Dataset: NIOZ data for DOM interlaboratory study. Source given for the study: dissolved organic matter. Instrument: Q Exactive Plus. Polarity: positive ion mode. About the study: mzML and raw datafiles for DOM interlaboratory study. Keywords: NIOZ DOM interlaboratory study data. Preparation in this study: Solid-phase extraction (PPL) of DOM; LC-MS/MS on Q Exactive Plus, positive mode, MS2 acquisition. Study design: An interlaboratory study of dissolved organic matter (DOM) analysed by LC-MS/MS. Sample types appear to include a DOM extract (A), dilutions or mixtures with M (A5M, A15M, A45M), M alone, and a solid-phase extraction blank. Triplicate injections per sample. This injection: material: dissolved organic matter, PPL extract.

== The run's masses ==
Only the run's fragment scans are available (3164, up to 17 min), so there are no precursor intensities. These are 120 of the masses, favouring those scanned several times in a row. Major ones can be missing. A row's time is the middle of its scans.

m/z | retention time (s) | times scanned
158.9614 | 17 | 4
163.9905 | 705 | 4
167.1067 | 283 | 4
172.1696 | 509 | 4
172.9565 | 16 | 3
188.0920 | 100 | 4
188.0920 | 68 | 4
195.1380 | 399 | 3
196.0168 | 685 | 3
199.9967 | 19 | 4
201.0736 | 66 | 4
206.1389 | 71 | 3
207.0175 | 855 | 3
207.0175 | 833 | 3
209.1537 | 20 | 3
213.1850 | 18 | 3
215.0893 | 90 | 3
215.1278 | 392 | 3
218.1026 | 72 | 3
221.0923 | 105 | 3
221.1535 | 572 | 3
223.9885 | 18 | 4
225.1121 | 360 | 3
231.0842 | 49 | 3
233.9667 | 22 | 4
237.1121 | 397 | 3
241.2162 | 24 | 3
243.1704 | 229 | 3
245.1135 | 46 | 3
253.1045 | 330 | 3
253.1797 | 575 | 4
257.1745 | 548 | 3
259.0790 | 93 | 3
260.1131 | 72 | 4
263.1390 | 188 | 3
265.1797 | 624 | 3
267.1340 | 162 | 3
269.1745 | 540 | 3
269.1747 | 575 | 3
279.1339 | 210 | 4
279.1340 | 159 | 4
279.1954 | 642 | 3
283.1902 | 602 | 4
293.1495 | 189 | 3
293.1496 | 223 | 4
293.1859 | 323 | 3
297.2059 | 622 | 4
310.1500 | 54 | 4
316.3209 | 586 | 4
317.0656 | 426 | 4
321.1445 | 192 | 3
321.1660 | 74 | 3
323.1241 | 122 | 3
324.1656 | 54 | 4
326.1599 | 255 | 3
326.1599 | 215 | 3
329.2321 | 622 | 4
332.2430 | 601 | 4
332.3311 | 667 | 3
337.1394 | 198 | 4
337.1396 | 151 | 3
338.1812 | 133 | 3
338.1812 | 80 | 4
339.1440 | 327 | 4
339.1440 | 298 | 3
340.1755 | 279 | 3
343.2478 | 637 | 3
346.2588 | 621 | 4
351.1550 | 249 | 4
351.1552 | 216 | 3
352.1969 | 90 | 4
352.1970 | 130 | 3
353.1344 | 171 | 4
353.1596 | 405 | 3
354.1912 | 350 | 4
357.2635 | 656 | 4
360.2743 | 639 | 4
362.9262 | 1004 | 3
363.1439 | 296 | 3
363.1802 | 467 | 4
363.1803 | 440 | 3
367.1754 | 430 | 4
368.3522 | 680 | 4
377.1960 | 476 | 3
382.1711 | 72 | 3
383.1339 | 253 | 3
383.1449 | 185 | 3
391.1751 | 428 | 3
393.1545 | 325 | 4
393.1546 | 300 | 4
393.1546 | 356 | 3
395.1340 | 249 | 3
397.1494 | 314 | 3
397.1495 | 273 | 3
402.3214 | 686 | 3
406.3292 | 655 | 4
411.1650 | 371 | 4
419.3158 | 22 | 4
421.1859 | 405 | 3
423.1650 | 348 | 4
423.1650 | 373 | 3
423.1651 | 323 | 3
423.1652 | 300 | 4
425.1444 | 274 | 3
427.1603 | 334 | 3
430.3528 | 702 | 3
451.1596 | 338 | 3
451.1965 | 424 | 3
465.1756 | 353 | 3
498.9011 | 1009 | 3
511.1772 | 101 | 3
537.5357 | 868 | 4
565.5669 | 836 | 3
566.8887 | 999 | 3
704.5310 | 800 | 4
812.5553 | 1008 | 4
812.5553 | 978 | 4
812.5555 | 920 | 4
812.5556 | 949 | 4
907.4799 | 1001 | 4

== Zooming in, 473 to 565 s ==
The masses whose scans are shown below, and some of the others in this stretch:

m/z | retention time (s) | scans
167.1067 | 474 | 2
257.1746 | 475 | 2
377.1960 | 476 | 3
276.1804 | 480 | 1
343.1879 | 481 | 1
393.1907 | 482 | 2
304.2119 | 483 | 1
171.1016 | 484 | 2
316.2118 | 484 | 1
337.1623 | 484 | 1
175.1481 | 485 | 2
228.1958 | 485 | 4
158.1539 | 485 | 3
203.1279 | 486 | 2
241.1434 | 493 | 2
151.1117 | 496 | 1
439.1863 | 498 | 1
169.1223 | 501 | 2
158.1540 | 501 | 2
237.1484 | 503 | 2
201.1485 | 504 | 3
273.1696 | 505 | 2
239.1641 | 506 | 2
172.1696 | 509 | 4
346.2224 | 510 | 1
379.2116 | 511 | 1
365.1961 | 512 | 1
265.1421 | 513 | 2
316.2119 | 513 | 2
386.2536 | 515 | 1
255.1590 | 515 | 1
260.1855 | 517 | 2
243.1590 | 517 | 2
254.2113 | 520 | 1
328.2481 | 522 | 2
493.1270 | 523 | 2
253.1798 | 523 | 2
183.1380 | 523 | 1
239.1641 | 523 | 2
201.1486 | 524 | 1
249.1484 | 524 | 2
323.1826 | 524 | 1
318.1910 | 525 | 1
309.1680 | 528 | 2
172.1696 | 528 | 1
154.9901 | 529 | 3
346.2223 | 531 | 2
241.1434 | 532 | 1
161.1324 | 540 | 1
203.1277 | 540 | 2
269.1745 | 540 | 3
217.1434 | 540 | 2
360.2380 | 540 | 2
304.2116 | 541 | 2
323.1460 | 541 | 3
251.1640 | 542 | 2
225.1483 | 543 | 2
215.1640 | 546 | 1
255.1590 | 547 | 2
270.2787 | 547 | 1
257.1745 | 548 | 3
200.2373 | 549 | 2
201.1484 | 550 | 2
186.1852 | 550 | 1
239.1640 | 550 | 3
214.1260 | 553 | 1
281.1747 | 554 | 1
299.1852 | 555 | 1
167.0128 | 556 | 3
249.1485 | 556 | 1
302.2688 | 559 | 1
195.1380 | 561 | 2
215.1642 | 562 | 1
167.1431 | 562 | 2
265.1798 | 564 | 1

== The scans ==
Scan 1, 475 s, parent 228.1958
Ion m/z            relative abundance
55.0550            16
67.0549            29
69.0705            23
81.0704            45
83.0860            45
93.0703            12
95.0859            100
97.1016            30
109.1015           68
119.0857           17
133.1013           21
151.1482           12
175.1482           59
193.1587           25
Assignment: Ion formula C13H26NO2+; adduct and structure open. Confidence 1.00. Likely class: Fatty Acyls.
Peak assignments:
m/z 55.0550 C4H7+
m/z 67.0549 C5H7+
m/z 69.0705 C5H9+
m/z 81.0704 C6H9+
m/z 83.0860 C6H11+
m/z 93.0703 C7H9+
m/z 95.0859 C7H11+
m/z 97.1016 C7H13+
m/z 109.1015 C8H13+
m/z 119.0857 C9H11+
m/z 133.1013 C10H13+
m/z 151.1482 C11H19+ loss of C2H7NO2
m/z 175.1482 C13H19+ loss of 2 H2O + NH3
m/z 193.1587 C13H21O+ loss of H2O + NH3

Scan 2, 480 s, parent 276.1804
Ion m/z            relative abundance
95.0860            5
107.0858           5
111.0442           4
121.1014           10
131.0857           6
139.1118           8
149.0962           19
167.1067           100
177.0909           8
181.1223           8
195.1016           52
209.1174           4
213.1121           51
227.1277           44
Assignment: Ion C13H26NO5+, likely [M+NH4]+ of C13H22O5; structure open. Confidence 1.00.
Ranked candidates for C13H22O5 [M+NH4]+:
dimethyl 4-oxoundecanedioate, COC(=O)CCCCCCC(=O)CCC(=O)OC, p=0.43
dimethyl 6-oxoundecanedioate, COC(=O)CCCCC(=O)CCCCC(=O)OC, p=0.09
dimethyl 5-oxoundecanedioate, COC(=O)CCCCCC(=O)CCCC(=O)OC, p=0.06
dimethyl 2-(4-oxobutyl)heptanedioate, COC(=O)CCCCC(CCCC=O)C(=O)OC, p=0.06
none of these, p=0.36
Peak assignments:
m/z 95.0860 C7H11+
m/z 107.0858 C8H11+
m/z 121.1014 C9H13+
m/z 131.0857 C10H11+
m/z 139.1118 C9H15O+
m/z 149.0962 C10H13O+
m/z 167.1067 C10H15O2+
m/z 177.0909 C11H13O2+
m/z 181.1223 C11H17O2+
m/z 195.1016 C11H15O3+
m/z 209.1174 C12H17O3+
m/z 213.1121 C11H17O4+
m/z 227.1277 C12H19O4+

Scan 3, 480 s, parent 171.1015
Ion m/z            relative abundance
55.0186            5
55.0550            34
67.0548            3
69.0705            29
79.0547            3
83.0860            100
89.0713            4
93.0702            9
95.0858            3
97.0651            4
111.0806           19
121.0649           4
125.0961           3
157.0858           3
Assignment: Ion formula C9H15O3+; adduct and structure open. Confidence 1.00.
Peak assignments:
m/z 55.0186 C3H3O+
m/z 55.0550 C4H7+
m/z 69.0705 C5H9+
m/z 83.0860 C6H11+ loss of C3H4O3
m/z 93.0702 C7H9+ loss of C2H6O3
m/z 111.0806 C7H11O+ loss of C2H4O2

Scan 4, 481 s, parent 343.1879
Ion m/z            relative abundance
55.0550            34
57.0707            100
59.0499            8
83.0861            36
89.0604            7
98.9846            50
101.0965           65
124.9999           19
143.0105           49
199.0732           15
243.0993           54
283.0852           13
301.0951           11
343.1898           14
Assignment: Ion C14H32O7P+, likely [M+H]+ of C14H31O7P; structure open. Confidence 0.95. Likely class: Organic phosphoric acids and derivatives.
Peak assignments:
m/z 55.0550 C4H7+
m/z 57.0707 C4H9+
m/z 59.0499 C3H7O+
m/z 83.0861 C6H11+
m/z 89.0604 C4H9O2+
m/z 98.9846 H4O4P+
m/z 101.0965 C6H13O+
m/z 124.9999 C2H6O4P+
m/z 143.0105 C2H8O5P+
m/z 199.0732 C6H16O5P+
m/z 243.0993 C8H20O6P+
m/z 343.1898 precursor

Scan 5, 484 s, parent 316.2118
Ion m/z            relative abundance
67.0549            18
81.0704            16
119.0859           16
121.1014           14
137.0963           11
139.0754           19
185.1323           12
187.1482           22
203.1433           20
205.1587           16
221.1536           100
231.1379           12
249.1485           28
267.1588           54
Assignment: Ion C16H30NO5+, likely [M+NH4]+ of C16H26O5; structure open. Confidence 0.99.
Peak assignments:
m/z 67.0549 C5H7+
m/z 81.0704 C6H9+
m/z 119.0859 C9H11+
m/z 121.1014 C9H13+
m/z 137.0963 C9H13O+
m/z 139.0754 C8H11O2+
m/z 185.1323 C14H17+
m/z 187.1482 C14H19+
m/z 203.1433 C14H19O+
m/z 205.1587 C14H21O+
m/z 221.1536 C14H21O2+
m/z 231.1379 C15H19O2+
m/z 249.1485 C15H21O3+

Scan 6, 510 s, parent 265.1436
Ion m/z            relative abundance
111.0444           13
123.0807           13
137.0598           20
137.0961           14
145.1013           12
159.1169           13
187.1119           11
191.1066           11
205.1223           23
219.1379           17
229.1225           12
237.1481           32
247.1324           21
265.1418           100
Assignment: Mass differences fit 2 H2O to 229.1225, CH2O2 to 219.1379, C2H4O2 to 205.1223. Small ions: 159.1169 C12H15+, 145.1013 C11H13+, 137.0961 C9H13O+, 123.0807 C8H11O+, 111.0444 C6H7O2+. No confident formula. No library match.

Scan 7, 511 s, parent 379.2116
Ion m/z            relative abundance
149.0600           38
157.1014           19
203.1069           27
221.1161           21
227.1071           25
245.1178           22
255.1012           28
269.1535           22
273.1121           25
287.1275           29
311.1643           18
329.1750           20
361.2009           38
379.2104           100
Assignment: Ion C21H31O6+, likely [M+H]+ of C21H30O6; structure open. Confidence 0.76.
Peak assignments:
m/z 149.0600 C9H9O2+
m/z 157.1014 C12H13+
m/z 203.1069 C13H15O2+
m/z 245.1178 C15H17O3+
m/z 269.1535 C18H21O2+
m/z 311.1643 C20H23O3+
m/z 329.1750 C20H25O4+
m/z 379.2104 precursor

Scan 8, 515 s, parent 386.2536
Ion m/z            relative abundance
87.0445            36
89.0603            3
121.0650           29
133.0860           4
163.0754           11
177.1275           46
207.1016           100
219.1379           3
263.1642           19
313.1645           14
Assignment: Likely Cc1cc(CCC(=O)OCCOCCOCCO)cc(C(C)(C)C)c1O (C20H32O6, [M+NH4]+). Confidence 0.80.
Ranked candidates for C20H32O6 [M+NH4]+:
Cc1cc(CCC(=O)OCCOCCOCCO)cc(C(C)(C)C)c1O, p=0.80
none of these, p=0.20
Peak assignments:
m/z 87.0445 C4H7O2+
m/z 121.0650 C8H9O+
m/z 133.0860 C6H13O3+ (*CCOCCOCCO)
m/z 163.0754 C10H11O2+
m/z 177.1275 C12H17O+ (*Cc1cc(C)c(O)c(C(C)(C)C)c1)
m/z 207.1016 C12H15O3+
m/z 313.1645 C16H25O6+ (*c1cc(CCC(=O)OCCOCCOCCO)cc(C)c1O)

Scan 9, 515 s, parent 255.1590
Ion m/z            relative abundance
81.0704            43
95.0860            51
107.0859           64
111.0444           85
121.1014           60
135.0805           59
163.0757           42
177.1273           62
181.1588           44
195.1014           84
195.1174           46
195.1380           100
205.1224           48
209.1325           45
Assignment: Ion C14H23O4+, likely [M+H]+ of C14H22O4; structure open. Confidence 0.85.
Ranked candidates for C14H22O4 [M+H]+:
C=C1C(=O)OC(CCCCCCCC)C1C(=O)O, p=0.24
Pestalolide B, C=C1C(=O)OC(C(=O)OC)C1CCCCCCC, p=0.04
CCCCCCCC1OC(=O)C(C)=C1C(=O)OC (in silico), p=0.03
none of these, p=0.69
Peak assignments:
m/z 81.0704 C6H9+
m/z 95.0860 C7H11+
m/z 107.0859 C8H11+
m/z 111.0444 C6H7O2+
m/z 121.1014 C9H13+
m/z 135.0805 C9H11O+
m/z 177.1273 C12H17O+ loss of C2H6O3
m/z 181.1588 C12H21O+ loss of C2H2O3
m/z 195.1014 C11H15O3+ loss of C3H8O
m/z 195.1380 C12H19O2+ loss of C2H4O2
m/z 205.1224 C13H17O2+

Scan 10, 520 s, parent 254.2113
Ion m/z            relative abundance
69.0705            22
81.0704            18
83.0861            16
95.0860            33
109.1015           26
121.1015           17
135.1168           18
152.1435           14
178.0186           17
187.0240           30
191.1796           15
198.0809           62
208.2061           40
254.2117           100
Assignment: Ion formula C15H28NO2+; adduct and structure open. Confidence 0.97.
Peak assignments:
m/z 69.0705 C5H9+
m/z 81.0704 C6H9+
m/z 83.0861 C6H11+
m/z 95.0860 C7H11+
m/z 109.1015 C8H13+
m/z 121.1015 C9H13+
m/z 135.1168 C10H15+
m/z 152.1435 C10H18N+
m/z 191.1796 C14H23+ loss of CH5NO2
m/z 208.2061 C14H26N+ loss of CH2O2
m/z 254.2117 precursor

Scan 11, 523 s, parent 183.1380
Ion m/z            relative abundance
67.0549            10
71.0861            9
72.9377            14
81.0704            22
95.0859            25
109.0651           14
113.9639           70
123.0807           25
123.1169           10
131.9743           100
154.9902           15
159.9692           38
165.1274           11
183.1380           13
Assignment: Ion C11H19O2+, likely [M+H]+ of C11H18O2; structure open. Much of the strong signal is not assigned to this ion.

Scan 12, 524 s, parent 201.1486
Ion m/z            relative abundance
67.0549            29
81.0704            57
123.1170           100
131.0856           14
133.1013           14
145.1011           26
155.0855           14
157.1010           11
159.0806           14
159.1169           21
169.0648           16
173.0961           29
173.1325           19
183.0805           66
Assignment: Ion C11H21O3+, likely [M+H]+ of C11H20O3; structure open.

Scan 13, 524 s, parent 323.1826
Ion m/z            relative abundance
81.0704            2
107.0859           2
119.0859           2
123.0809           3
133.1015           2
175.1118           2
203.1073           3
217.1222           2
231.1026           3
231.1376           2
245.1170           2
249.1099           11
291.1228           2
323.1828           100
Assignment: Small ions: 133.1015 C10H13+, 123.0809 C8H11O+, 119.0859 C9H11+, 107.0859 C8H11+, 81.0704 C6H9+. No confident formula. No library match.

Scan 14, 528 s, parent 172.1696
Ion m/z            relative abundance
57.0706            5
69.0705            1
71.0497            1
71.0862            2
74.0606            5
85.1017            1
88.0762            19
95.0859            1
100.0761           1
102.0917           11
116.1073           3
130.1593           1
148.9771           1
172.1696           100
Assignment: Likely Decanamide, CCCCCCCCCC(N)=O (C10H21NO, [M+H]+). Confidence 0.74. Likely class: Fatty Acyls.
Ranked candidates for C10H21NO [M+H]+:
Decanamide, CCCCCCCCCC(N)=O, p=0.74
none of these, p=0.26
Peak assignments:
m/z 57.0706 C4H9+ (*CCCC)
m/z 69.0705 C5H9+
m/z 71.0497 C4H7O+
m/z 71.0862 C5H11+ (*CCCCC)
m/z 74.0606 C3H8NO+ loss of C7H14
m/z 85.1017 C6H13+ (*CCCCCC)
m/z 88.0762 C4H10NO+ (*CCCC(N)=O)
m/z 100.0761 C5H10NO+ (*CCCCC(N)=O)
m/z 102.0917 C5H12NO+ (*CCCCC(N)=O)
m/z 116.1073 C6H14NO+ (*CCCCCC(N)=O)
m/z 172.1696 precursor

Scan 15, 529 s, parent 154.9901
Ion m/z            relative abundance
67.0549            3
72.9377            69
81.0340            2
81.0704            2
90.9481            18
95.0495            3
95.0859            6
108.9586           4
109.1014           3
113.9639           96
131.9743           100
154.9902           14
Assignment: Reads as inorganic or metal-containing ion. Confidence 0.80.

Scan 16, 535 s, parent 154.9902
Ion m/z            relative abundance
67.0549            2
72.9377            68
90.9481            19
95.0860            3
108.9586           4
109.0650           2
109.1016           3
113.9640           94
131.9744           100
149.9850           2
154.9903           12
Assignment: Reads as inorganic or metal-containing ion. Confidence 0.80.

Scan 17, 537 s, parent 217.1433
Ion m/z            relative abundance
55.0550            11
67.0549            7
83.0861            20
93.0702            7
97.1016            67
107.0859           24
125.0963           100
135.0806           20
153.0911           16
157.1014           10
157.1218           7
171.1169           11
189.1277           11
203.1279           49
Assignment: Ion C11H21O4+, likely [M+H]+ of C11H20O4; structure open. Confidence 0.99.
Ranked candidates for C11H20O4 [M+H]+:
Dimethyl azelate, COC(=O)CCCCCCCC(=O)OC, p=0.16
azelaic acid monoethyl ester, CCOC(=O)CCCCCCCC(=O)O, p=0.07
10-Methoxy-10-oxodecanoic acid, COC(=O)CCCCCCCCC(=O)O, p=0.06
none of these, p=0.71
Peak assignments:
m/z 55.0550 C4H7+
m/z 67.0549 C5H7+
m/z 83.0861 C6H11+
m/z 93.0702 C7H9+
m/z 97.1016 C7H13+
m/z 107.0859 C8H11+
m/z 125.0963 C8H13O+ loss of C3H8O3
m/z 135.0806 C9H11O+
m/z 153.0911 C9H13O2+
m/z 157.1218 C9H17O2+ loss of C2H4O2
m/z 203.1279 C10H19O4+ loss of CH2

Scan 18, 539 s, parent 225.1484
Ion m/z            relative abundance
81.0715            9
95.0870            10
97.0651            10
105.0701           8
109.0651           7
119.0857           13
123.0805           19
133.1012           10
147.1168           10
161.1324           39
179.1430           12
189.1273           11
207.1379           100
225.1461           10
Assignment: Ion C13H21O3+, likely [M+H]+ of C13H20O3; structure open. Confidence 0.75.
Peak assignments:
m/z 97.0651 C6H9O+
m/z 105.0701 C8H9+
m/z 109.0651 C7H9O+
m/z 119.0857 C9H11+
m/z 123.0805 C8H11O+
m/z 133.1012 C10H13+ loss of C3H8O3
m/z 147.1168 C11H15+ loss of C2H6O3
m/z 161.1324 C12H17+ loss of CH2O2 + H2O
m/z 179.1430 C12H19O+ loss of CH2O2
m/z 189.1273 C13H17O+ loss of 2 H2O
m/z 207.1379 C13H19O2+ loss of H2O

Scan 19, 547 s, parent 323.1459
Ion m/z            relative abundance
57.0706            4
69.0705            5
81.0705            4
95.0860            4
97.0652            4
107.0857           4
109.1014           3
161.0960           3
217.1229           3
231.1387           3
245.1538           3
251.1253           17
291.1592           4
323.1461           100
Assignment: Ion formula probably C15H24NaO6+. This scan alone may not settle the call. Confidence 0.74.
Peak assignments:
m/z 57.0706 C4H9+
m/z 69.0705 C5H9+
m/z 81.0705 C6H9+
m/z 95.0860 C7H11+
m/z 97.0652 C6H9O+
m/z 107.0857 C8H11+
m/z 109.1014 C8H13+
m/z 161.0960 C11H13O+
m/z 217.1229 C14H17O2+
m/z 231.1387 C15H19O2+
m/z 251.1253 C12H20NaO4+ loss of C3H4O2
m/z 323.1461 precursor

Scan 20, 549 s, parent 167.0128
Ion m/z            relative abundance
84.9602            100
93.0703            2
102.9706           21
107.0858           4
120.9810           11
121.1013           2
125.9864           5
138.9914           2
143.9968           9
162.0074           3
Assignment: Reads as inorganic or metal-containing ion. Confidence 0.80.

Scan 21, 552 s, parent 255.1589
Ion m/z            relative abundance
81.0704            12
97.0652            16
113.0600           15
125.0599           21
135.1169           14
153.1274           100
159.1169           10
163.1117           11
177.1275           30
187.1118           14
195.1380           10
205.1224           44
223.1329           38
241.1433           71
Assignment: Ion formula C14H23O4+; adduct and structure open. Confidence 1.00.
Peak assignments:
m/z 81.0704 C6H9+
m/z 97.0652 C6H9O+
m/z 113.0600 C6H9O2+
m/z 125.0599 C7H9O2+
m/z 135.1169 C10H15+
m/z 153.1274 C10H17O+
m/z 159.1169 C12H15+
m/z 163.1117 C11H15O+ loss of C3H8O3
m/z 177.1275 C12H17O+ loss of C2H6O3
m/z 187.1118 C13H15O+
m/z 195.1380 C12H19O2+ loss of C2H4O2
m/z 205.1224 C13H17O2+
m/z 223.1329 C13H19O3+ loss of CH4O
m/z 241.1433 C13H21O4+ loss of CH2

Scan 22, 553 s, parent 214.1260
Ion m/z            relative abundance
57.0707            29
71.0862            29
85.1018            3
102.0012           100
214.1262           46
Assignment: C11H19NOS, seen as [M+H]+; assigned to Octhilinone, CCCCCCCCn1sccc1=O. Confidence 0.97.
Ranked candidates for C11H19NOS [M+H]+:
Octhilinone, CCCCCCCCn1sccc1=O, p=0.97
none of these, p=0.03
Peak assignments:
m/z 57.0707 C4H9+ (*CCCC)
m/z 71.0862 C5H11+ (*CCCCC)
m/z 102.0012 C3H4NOS+
m/z 214.1262 precursor

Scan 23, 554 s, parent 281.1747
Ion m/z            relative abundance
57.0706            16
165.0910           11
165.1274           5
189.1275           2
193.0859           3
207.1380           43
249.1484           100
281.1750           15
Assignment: Ion formula C16H25O4+; adduct and structure open. Confidence 1.00.
Peak assignments:
m/z 57.0706 C4H9+
m/z 165.0910 C10H13O2+
m/z 165.1274 C11H17O+
m/z 207.1380 C13H19O2+ loss of C3H6O2
m/z 249.1484 C15H21O3+ loss of CH4O
m/z 281.1750 precursor

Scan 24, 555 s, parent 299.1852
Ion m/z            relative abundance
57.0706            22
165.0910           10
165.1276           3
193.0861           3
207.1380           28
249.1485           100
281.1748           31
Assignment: Ion C16H27O5+, likely [M+H]+ of C16H26O5; structure open. Confidence 0.97.
Peak assignments:
m/z 57.0706 C4H9+
m/z 165.0910 C10H13O2+
m/z 207.1380 C13H19O2+ loss of C3H8O3
m/z 249.1485 C15H21O3+
m/z 281.1748 C16H25O4+ loss of H2O

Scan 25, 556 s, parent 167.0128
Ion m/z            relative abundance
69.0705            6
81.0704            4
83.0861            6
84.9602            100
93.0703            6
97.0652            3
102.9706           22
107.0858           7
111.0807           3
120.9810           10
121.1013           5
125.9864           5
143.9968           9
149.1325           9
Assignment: Likely calcium adduct ion: CaC5H7N2O2+. Confidence 0.52.

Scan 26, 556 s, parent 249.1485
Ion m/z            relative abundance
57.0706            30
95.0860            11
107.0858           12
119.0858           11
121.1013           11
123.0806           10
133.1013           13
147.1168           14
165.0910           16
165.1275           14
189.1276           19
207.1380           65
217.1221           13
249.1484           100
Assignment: Ion formula C15H21O3+; adduct and structure open. Confidence 1.00.
Peak assignments:
m/z 57.0706 C4H9+
m/z 95.0860 C7H11+
m/z 107.0858 C8H11+
m/z 119.0858 C9H11+
m/z 121.1013 C9H13+
m/z 123.0806 C8H11O+
m/z 133.1013 C10H13+
m/z 147.1168 C11H15+
m/z 165.0910 C10H13O2+ loss of C5H8O
m/z 165.1275 C11H17O+ loss of C4H4O2
m/z 189.1276 C13H17O+ loss of C2H4O2
m/z 207.1380 C13H19O2+ loss of C2H2O
m/z 217.1221 C14H17O2+ loss of CH4O
m/z 249.1484 precursor

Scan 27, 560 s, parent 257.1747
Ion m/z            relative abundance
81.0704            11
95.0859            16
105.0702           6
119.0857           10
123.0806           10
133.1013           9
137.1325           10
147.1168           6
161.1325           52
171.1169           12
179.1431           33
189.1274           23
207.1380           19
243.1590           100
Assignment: Tentatively the lipid FA 13:2;O2 methyl ester (C14H24O4, [M+H]+). Confidence 0.56.
Peak assignments:
m/z 81.0704 C6H9+
m/z 95.0859 C7H11+
m/z 105.0702 C8H9+
m/z 119.0857 C9H11+
m/z 123.0806 C8H11O+
m/z 133.1013 C10H13+
m/z 137.1325 C10H17+
m/z 147.1168 C11H15+
m/z 161.1325 C12H17+
m/z 171.1169 C13H15+
m/z 179.1431 C12H19O+ loss of C2H6O3
m/z 189.1274 C13H17O+
m/z 207.1380 C13H19O2+
m/z 243.1590 C13H23O4+ loss of CH2

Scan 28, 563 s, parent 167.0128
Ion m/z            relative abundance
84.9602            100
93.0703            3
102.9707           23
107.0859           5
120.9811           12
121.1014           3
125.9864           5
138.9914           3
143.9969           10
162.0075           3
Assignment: Reads as inorganic or metal-containing ion. Confidence 0.80.

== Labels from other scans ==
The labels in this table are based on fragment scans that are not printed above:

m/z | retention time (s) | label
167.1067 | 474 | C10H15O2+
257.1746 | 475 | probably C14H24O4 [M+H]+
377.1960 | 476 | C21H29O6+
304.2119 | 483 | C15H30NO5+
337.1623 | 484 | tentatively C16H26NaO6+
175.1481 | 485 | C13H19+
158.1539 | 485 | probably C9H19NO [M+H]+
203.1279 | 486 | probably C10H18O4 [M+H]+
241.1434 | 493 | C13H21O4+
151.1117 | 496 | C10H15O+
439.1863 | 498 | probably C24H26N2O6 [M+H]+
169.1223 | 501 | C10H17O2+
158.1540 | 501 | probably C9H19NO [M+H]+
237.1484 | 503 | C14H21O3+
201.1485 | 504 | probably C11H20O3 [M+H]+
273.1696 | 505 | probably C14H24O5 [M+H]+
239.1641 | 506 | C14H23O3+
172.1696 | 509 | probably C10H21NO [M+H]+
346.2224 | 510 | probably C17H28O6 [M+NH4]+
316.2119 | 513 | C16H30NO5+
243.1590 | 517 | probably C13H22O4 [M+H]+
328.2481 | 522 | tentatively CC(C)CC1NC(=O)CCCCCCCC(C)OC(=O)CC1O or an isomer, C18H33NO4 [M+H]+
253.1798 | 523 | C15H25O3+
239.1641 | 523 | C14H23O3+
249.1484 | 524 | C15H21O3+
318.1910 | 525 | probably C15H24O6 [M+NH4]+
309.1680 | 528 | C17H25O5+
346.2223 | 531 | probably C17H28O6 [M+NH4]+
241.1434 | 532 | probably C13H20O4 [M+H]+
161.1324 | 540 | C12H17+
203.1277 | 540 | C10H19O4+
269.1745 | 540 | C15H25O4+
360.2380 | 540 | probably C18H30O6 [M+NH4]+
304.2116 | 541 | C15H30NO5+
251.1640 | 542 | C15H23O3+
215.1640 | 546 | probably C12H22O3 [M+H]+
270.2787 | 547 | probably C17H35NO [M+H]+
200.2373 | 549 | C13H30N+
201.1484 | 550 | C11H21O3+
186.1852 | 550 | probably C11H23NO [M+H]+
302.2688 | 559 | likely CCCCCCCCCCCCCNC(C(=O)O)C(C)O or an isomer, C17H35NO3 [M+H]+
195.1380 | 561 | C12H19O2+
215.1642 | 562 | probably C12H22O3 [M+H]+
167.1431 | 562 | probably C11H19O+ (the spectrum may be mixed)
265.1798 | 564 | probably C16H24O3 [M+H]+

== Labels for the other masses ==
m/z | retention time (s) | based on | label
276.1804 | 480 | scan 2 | probably C13H22O5 [M+NH4]+
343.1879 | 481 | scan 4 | probably C14H31O7P [M+H]+
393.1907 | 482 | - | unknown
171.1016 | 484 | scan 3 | C9H15O3+
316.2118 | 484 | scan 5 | probably C16H26O5 [M+NH4]+
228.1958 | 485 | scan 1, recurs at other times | C13H26NO2+ (perhaps background, or a peak's tail)
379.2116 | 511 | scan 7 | probably C21H30O6 [M+H]+
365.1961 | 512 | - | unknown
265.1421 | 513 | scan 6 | unknown
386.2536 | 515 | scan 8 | likely Cc1cc(CCC(=O)OCCOCCOCCO)cc(C(C)(C)C)c1O, C20H32O6 [M+NH4]+, usually a lab contaminant
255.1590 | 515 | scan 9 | probably C14H22O4 [M+H]+
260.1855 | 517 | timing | probably [M+NH4]+ of the molecule that gives 243.1590 (C13H22O4)
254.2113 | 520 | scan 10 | C15H28NO2+
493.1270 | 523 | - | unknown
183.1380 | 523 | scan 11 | probably C11H18O2 [M+H]+ (the spectrum may be mixed)
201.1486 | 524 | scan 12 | probably C11H20O3 [M+H]+
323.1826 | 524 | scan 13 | unknown
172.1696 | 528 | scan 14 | likely Decanamide, C10H21NO [M+H]+
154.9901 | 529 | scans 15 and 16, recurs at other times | probably an inorganic or metal-containing ion (perhaps background, or a peak's tail)
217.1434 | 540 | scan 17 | probably C11H20O4 [M+H]+
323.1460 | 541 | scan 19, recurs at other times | tentatively C15H24NaO6+ (perhaps background, or a peak's tail)
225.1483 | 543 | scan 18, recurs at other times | probably C13H20O3 [M+H]+ (perhaps background, or a peak's tail)
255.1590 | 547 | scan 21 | C14H23O4+
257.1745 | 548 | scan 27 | tentatively FA 13:2;O2 methyl ester, C14H24O4 [M+H]+
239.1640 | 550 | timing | probably [M+H-H2O]+ of the molecule that gives 257.1745 (tentatively FA 13:2;O2 methyl ester)
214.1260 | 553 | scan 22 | Octhilinone, C11H19NOS [M+H]+, usually a lab contaminant
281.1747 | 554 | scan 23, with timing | probably [M+H-H2O]+ of the molecule that gives 299.1852 (C16H26O5)
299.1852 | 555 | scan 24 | probably C16H26O5 [M+H]+
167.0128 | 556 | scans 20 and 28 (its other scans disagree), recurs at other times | probably an inorganic or metal-containing ion (perhaps background, or a peak's tail)
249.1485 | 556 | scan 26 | C15H21O3+

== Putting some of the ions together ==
- At 517 s, 2 masses probably come from one molecule, C13H22O4: 243.1590 [M+H]+ and 260.1855 [M+NH4]+.
- At 548 s, 2 masses probably come from one molecule, tentatively FA 13:2;O2 methyl ester (C14H24O4): 257.1745 [M+H]+ and 239.1640 [M+H-H2O]+.
- At 555 s, 2 masses probably come from one molecule, C16H26O5: 299.1852 [M+H]+ and 281.1747 [M+H-H2O]+.